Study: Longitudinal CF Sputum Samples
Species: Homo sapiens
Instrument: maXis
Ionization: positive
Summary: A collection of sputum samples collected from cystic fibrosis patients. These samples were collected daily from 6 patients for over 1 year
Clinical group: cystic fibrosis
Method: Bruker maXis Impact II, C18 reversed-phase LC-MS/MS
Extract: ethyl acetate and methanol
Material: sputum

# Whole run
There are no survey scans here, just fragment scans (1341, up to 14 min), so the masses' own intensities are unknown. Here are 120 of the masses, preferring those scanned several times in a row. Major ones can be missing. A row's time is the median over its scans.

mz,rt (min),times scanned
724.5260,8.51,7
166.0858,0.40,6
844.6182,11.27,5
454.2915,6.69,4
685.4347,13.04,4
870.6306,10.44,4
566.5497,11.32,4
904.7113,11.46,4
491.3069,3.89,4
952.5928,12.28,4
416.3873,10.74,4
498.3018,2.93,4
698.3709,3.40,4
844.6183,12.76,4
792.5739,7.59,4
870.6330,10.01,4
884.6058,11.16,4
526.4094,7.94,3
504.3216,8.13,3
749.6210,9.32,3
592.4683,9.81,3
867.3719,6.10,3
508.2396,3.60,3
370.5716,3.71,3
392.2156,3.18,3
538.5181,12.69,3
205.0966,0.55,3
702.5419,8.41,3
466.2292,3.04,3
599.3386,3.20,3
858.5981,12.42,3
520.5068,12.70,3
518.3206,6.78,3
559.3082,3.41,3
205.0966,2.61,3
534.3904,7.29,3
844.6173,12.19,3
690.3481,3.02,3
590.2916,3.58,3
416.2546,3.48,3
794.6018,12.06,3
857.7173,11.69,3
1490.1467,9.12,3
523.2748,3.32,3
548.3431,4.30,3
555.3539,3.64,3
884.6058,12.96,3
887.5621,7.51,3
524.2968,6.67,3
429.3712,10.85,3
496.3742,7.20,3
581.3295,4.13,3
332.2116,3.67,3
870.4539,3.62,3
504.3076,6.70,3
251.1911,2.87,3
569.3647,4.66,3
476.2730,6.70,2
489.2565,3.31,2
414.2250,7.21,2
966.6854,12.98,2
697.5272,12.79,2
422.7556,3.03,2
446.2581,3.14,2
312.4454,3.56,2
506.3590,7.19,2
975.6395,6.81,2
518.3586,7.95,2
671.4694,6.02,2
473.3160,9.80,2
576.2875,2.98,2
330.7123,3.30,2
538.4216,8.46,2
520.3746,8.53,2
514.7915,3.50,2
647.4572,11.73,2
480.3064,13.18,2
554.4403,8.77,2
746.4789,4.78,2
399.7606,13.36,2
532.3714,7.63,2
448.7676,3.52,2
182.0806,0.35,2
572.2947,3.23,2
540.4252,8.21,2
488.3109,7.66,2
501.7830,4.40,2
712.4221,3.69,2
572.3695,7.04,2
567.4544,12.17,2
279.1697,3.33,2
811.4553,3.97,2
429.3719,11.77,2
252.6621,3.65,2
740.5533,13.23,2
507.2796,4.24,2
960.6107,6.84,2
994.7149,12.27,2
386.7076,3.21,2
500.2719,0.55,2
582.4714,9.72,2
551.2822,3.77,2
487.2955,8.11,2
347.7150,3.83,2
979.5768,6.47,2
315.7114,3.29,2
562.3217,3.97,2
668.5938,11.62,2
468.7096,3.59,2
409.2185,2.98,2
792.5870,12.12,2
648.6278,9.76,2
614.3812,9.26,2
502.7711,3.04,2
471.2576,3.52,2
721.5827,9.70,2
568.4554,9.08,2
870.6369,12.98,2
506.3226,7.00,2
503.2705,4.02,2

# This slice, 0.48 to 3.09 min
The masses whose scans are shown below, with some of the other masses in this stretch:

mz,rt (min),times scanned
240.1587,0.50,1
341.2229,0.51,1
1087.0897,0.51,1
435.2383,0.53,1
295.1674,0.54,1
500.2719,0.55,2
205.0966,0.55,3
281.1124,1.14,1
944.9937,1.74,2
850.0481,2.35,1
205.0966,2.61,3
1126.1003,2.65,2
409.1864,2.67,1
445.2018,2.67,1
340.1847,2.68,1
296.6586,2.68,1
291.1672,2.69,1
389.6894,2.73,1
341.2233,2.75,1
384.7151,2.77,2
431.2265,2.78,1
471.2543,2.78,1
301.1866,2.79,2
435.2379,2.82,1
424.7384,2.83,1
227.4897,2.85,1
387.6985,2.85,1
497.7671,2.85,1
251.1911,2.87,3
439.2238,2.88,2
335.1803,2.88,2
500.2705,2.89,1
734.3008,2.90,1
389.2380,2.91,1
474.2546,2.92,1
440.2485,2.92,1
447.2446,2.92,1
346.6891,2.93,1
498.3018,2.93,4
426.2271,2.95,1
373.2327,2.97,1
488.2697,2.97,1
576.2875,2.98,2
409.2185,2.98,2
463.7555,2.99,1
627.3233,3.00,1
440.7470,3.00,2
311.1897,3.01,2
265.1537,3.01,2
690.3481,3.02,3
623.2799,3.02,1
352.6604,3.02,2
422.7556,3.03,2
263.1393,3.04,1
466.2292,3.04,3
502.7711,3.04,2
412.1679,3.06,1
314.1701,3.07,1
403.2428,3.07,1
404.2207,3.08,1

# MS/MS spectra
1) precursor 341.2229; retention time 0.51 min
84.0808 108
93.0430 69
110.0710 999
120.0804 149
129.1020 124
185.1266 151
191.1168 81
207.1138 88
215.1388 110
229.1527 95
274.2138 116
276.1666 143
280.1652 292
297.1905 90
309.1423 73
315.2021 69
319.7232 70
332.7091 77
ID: Small ions: 129.1020 C6H13N2O+, 120.0804 C8H10N+, 110.0710 C5H8N3+, 84.0808 C5H10N+.

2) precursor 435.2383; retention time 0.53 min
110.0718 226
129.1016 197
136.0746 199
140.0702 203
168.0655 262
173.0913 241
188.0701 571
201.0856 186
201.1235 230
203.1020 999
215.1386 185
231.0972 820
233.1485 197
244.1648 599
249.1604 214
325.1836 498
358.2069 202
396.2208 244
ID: Small ions: 173.0913 C7H13N2O3+, 168.0655 C8H10NO3+, 140.0702 C7H10NO2+.

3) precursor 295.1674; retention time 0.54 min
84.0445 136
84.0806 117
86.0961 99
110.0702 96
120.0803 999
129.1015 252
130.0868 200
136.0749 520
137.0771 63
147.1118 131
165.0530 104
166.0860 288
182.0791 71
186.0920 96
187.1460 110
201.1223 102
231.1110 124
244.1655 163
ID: Small ions: 147.1118 C6H15N2O2+, 120.0803 C8H10N+, 86.0961 C5H12N+, 84.0806 C5H10N+, 84.0445 C4H6NO+.

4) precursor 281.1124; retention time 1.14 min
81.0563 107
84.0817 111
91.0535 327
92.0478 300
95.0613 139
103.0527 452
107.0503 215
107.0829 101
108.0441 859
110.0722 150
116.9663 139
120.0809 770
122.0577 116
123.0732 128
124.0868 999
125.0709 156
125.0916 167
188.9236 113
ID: Small ions: 125.0709 C6H9N2O+, 124.0868 C6H10N3+, 120.0809 C8H10N+, 108.0441 C6H6NO+, 91.0535 C7H7+.

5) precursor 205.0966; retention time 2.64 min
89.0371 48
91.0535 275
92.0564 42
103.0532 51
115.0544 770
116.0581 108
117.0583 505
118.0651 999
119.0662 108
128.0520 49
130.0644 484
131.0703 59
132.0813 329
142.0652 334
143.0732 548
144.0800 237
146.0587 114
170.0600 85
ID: Neutral formula C11H12N2O2 ([M+H]+); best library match Tryptophan, SMILES NC(Cc1c[nH]c2ccccc12)C(=O)O.
Assigned peaks:
- 91.0535 C7H7+
- 103.0532 C8H7+
- 115.0544 C9H7+
- 118.0651 C8H8N+ (piece *c1c[nH]c2ccccc12)
- 130.0644 C9H8N+ indolylmethyl (quinolinium)
- 132.0813 C9H10N+ (piece *Cc1c[nH]c2ccccc12)
- 142.0652 C10H8N+
- 143.0732 C10H9N+•
- 144.0800 C10H10N+
- 170.0600 C11H8NO+

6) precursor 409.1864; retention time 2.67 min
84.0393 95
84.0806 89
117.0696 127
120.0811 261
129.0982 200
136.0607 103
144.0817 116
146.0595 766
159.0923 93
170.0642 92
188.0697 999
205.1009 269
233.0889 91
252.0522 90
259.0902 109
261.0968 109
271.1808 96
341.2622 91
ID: Appears at about the same time as scan 5, and together they fit one molecule, C11H12N2O2, as [M+H]+ there and [2M+H]+ here. So this ion is probably C22H25N4O4+.
Chance of each structure for C22H24N4O4 [M+H]+:
- NC(Cc1ccccc1)C(=O)NCC(=O)NC(Cc1c[nH]c2ccccc12)C(=O)O (0.19)
- other (0.81)
Assigned peaks:
- 84.0806 C5H10N+
- 117.0696 C9H9+
- 120.0811 C8H10N+
- 136.0607 C4H10NO4+
- 146.0595 C9H8NO+
- 159.0923 C10H11N2+
- 188.0697 C11H10NO2+
- 205.1009 C16H13+
- 261.0968 C12H13N4O3+

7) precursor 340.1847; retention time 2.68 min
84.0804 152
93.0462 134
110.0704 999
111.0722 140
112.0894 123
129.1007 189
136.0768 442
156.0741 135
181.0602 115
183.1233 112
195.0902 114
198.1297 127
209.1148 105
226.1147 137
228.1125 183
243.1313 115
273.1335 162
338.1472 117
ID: Small ions: 110.0704 C5H8N3+, 84.0804 C5H10N+.

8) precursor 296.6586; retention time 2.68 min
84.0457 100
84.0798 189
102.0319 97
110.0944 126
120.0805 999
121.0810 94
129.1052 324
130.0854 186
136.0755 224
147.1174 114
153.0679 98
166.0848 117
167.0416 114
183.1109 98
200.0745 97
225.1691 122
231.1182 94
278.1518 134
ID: Not annotated.

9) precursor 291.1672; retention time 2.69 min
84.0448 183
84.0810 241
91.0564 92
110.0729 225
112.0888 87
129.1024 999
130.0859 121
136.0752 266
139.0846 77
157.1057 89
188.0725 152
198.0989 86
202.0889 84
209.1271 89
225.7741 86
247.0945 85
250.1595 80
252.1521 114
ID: Small ions: 136.0752 C8H10NO+, 130.0859 C6H12NO2+, 129.1024 C6H13N2O+, 84.0810 C5H10N+, 84.0448 C4H6NO+.

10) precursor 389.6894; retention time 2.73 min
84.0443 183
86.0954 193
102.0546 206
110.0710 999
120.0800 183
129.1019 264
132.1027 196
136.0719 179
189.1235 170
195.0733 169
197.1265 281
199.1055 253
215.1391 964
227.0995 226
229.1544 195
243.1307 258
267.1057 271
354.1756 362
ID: Small ions: 129.1019 C6H13N2O+, 120.0800 C8H10N+, 110.0710 C5H8N3+, 102.0546 C4H8NO2+, 84.0443 C4H6NO+.

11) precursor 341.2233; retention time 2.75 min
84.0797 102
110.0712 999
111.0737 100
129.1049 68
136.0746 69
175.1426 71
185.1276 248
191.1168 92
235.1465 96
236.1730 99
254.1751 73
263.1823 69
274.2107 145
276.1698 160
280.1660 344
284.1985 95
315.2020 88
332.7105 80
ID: Small ions: 110.0712 C5H8N3+.

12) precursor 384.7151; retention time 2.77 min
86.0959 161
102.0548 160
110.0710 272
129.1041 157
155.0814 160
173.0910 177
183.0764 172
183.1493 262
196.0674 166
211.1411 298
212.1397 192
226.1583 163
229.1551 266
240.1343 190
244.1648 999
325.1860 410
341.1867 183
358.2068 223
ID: Small ions: 173.0910 C7H13N2O3+, 155.0814 C7H11N2O2+, 110.0710 C5H8N3+, 102.0548 C4H8NO2+, 86.0959 C5H12N+.

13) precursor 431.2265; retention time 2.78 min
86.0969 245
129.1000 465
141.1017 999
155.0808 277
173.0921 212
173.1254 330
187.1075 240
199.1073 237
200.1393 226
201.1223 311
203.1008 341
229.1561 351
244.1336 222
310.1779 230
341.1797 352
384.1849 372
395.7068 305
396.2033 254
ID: Small ions: 141.1017 C7H13N2O+, 86.0969 C5H12N+.

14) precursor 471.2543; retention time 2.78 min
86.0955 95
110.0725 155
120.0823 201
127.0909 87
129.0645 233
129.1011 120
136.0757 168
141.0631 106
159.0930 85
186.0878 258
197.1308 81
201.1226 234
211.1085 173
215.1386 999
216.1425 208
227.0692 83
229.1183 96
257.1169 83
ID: Likely formula C20H34N6O7 ([M+H]+, ion C20H35N6O7+). A better scan would help confirm this. (p = 0.71).
Assigned peaks:
- 86.0955 C5H12N+
- 129.1011 C6H13N2O+
- 136.0757 C8H10NO+
- 201.1226 C9H17N2O3+
- 215.1386 C10H19N2O3+
- 227.0692 C14H11O3+
- 257.1169 C16H17O3+

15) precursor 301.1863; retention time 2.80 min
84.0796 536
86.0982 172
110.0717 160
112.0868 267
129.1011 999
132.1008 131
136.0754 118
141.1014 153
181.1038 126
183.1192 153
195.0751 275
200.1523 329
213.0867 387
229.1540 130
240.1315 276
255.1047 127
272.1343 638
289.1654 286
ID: Small ions: 136.0754 C8H10NO+, 112.0868 C5H10N3+.

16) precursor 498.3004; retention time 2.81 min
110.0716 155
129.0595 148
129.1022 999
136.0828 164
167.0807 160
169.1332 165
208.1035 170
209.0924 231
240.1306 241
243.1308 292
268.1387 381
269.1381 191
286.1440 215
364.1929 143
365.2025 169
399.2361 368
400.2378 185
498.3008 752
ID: Small ions: 169.1332 C9H17N2O+, 129.1022 C6H13N2O+.

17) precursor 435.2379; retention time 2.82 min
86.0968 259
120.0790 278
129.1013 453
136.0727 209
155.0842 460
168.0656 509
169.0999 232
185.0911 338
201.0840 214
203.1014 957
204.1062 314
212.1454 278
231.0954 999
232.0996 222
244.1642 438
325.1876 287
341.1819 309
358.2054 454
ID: Small ions: 168.0656 C8H10NO3+, 86.0968 C5H12N+.

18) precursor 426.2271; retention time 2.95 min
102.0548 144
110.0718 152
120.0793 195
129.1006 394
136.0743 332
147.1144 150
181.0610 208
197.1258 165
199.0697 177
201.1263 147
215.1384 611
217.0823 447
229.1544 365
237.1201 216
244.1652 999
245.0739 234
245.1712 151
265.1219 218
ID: Best ion formula, uncertain: C25H32NO5+. A better scan would help confirm this. Much of the strong signal is not assigned to this ion.

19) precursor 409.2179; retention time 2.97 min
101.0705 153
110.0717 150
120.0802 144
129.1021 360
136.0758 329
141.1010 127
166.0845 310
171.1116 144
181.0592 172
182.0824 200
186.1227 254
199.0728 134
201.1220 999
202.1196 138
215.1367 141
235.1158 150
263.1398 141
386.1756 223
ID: Small ions: 136.0758 C8H10NO+, 129.1021 C6H13N2O+, 120.0802 C8H10N+, 101.0705 C4H9N2O+.

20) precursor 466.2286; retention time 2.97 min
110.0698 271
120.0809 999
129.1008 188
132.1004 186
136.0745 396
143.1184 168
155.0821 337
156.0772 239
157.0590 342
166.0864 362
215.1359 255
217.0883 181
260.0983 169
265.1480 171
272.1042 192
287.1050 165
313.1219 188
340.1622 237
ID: Best ion formula, uncertain: C21H32N5O7+. A better scan would help confirm this. (p = 0.69).
Chance of each structure for C21H31N5O7 [M+H]+:
- CC(C)C(NC(=O)C(Cc1ccccc1)NC(=O)C(CO)NC(=O)C(N)CC(N)=O)C(=O)O (in silico) (0.10)
- other (0.90)
Assigned peaks:
- 120.0809 C8H10N+
- 136.0745 C8H10NO+
- 143.1184 C7H15N2O+
- 155.0821 C7H11N2O2+
- 156.0772 C6H10N3O2+
- 166.0864 C9H12NO2+
- 217.0883 C16H11N+•
- 260.0983 C8H14N5O5+
- 272.1042 C16H16O4+•

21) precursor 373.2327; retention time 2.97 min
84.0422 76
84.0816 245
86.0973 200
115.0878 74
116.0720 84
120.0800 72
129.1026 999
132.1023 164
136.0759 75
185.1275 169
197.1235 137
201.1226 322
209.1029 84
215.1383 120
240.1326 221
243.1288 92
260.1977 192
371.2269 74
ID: Best ion formula, uncertain: C18H33N2O6+. (p = 0.53). Likely class: Carboxylic acids and derivatives.
Chance of each structure for C18H32N2O6 [M+H]+:
- Bengamide E', CCC(C)C=CC(O)C(O)C(O)C(OC)C(=O)NC1CCCCNC1=O (0.32)
- other (0.68)
Assigned peaks:
- 120.0800 C8H10N+
- 129.1026 C6H13N2O+
- 132.1023 C6H14NO2+
- 136.0759 C8H10NO+
- 185.1275 C9H17N2O2+
- 201.1226 C9H17N2O3+
- 215.1383 C10H19N2O3+

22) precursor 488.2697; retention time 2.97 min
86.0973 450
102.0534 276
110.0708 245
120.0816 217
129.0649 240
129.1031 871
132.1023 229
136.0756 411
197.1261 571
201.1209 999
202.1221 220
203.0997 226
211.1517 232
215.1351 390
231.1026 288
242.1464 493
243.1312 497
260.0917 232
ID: Likely formula C21H37N5O8 ([M+H]+, ion C21H38N5O8+). A better scan would help confirm this. (p = 0.87).
Assigned peaks:
- 110.0708 C5H8N3+
- 129.0649 C5H9N2O2+
- 132.1023 C6H14NO2+
- 136.0756 C8H10NO+
- 197.1261 C8H15N5O+•
- 242.1464 C6H20N5O5+
- 243.1312 C9H17N5O3+•

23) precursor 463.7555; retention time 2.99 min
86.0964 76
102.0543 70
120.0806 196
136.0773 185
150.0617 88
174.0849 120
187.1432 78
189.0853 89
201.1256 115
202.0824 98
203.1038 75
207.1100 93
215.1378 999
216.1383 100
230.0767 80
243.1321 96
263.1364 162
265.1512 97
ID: Small ions: 120.0806 C8H10N+, 102.0543 C4H8NO2+, 86.0964 C5H12N+.

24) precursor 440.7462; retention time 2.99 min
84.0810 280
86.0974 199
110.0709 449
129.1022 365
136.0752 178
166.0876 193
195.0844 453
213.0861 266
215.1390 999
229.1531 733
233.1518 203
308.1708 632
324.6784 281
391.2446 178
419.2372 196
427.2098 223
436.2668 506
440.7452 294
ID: Small ions: 136.0752 C8H10NO+, 129.1022 C6H13N2O+, 110.0709 C5H8N3+, 84.0810 C5H10N+.

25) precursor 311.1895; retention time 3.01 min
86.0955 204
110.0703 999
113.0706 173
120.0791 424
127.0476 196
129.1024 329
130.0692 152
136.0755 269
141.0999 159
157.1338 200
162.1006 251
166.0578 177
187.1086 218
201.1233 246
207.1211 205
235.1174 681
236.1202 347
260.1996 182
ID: Small ions: 157.1338 C8H17N2O+, 136.0755 C8H10NO+, 129.1024 C6H13N2O+, 113.0706 C5H9N2O+, 110.0703 C5H8N3+, 86.0955 C5H12N+.

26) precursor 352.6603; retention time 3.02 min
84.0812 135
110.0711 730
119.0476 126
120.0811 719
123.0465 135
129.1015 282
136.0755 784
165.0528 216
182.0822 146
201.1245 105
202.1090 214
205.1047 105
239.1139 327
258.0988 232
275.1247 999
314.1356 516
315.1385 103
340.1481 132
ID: Small ions: 136.0755 C8H10NO+, 120.0811 C8H10N+, 110.0711 C5H8N3+, 84.0812 C5H10N+.

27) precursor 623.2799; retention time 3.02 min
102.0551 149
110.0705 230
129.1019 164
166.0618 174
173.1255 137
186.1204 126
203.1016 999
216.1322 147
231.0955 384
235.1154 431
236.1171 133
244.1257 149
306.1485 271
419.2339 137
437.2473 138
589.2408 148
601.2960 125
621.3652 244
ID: Small ions: 129.1019 C6H13N2O+, 110.0705 C5H8N3+, 102.0551 C4H8NO2+.

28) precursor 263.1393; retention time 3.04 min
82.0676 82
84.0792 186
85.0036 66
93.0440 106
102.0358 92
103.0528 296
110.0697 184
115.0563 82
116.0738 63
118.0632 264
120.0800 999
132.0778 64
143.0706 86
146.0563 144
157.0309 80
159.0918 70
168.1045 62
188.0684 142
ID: Ion formula C14H19N2O3+; adduct and structure open. A better scan would help confirm this.

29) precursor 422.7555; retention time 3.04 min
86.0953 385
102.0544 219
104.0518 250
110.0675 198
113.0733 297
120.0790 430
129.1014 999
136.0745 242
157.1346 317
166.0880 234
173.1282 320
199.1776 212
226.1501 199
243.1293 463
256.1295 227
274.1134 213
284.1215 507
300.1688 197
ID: Small ions: 173.1282 C8H17N2O2+, 102.0544 C4H8NO2+.

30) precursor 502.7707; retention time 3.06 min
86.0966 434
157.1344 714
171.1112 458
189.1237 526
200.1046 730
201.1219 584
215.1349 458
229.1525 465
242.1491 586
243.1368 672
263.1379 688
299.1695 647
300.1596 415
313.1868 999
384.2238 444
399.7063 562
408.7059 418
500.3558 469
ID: Small ions: 86.0966 C5H12N+.

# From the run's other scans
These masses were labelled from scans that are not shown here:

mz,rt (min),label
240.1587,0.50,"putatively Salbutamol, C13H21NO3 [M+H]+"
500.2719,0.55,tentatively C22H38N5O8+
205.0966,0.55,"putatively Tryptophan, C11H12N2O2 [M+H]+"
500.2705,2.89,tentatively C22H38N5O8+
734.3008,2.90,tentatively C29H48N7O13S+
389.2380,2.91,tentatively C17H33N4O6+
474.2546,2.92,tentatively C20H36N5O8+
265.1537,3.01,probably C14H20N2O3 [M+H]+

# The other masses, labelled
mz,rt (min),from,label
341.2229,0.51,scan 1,unlabelled
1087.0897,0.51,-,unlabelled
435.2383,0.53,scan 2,unlabelled
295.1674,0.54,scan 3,unlabelled
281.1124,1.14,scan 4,unlabelled
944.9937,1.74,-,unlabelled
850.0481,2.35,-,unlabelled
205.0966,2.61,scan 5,"putatively Tryptophan, C11H12N2O2 [M+H]+"
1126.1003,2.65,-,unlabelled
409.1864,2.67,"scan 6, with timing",probably [2M+H]+ of the molecule that gives 205.0966 (putatively Tryptophan)
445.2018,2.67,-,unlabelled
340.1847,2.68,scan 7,unlabelled
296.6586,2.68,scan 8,unlabelled
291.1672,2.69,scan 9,unlabelled
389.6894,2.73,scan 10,unlabelled
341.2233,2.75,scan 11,unlabelled
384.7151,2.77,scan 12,unlabelled
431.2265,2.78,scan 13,unlabelled
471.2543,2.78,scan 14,probably C20H34N6O7 [M+H]+
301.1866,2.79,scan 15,unlabelled
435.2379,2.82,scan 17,unlabelled
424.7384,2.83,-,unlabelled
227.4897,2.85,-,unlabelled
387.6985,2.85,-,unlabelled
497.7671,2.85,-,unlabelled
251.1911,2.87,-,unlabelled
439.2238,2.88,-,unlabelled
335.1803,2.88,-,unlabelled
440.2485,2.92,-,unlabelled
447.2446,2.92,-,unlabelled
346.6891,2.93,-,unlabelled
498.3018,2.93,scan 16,unlabelled
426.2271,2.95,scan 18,tentatively C25H32NO5+ (the spectrum may be mixed)
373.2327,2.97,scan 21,tentatively C18H33N2O6+
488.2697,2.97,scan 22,probably C21H37N5O8 [M+H]+
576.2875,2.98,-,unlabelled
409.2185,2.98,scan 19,unlabelled
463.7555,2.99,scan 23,unlabelled
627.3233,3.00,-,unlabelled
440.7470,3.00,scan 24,unlabelled
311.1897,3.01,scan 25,unlabelled
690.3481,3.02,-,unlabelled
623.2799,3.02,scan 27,unlabelled
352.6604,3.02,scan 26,unlabelled
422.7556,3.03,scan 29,unlabelled
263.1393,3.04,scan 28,probably C14H19N2O3+
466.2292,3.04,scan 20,tentatively C21H32N5O7+
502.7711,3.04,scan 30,unlabelled
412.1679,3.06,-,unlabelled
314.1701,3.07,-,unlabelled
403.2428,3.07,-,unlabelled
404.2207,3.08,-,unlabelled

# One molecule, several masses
- At 2.61 min, 2 masses probably come from one molecule, putatively Tryptophan (C11H12N2O2): 205.0966 [M+H]+ and 409.1864 [2M+H]+.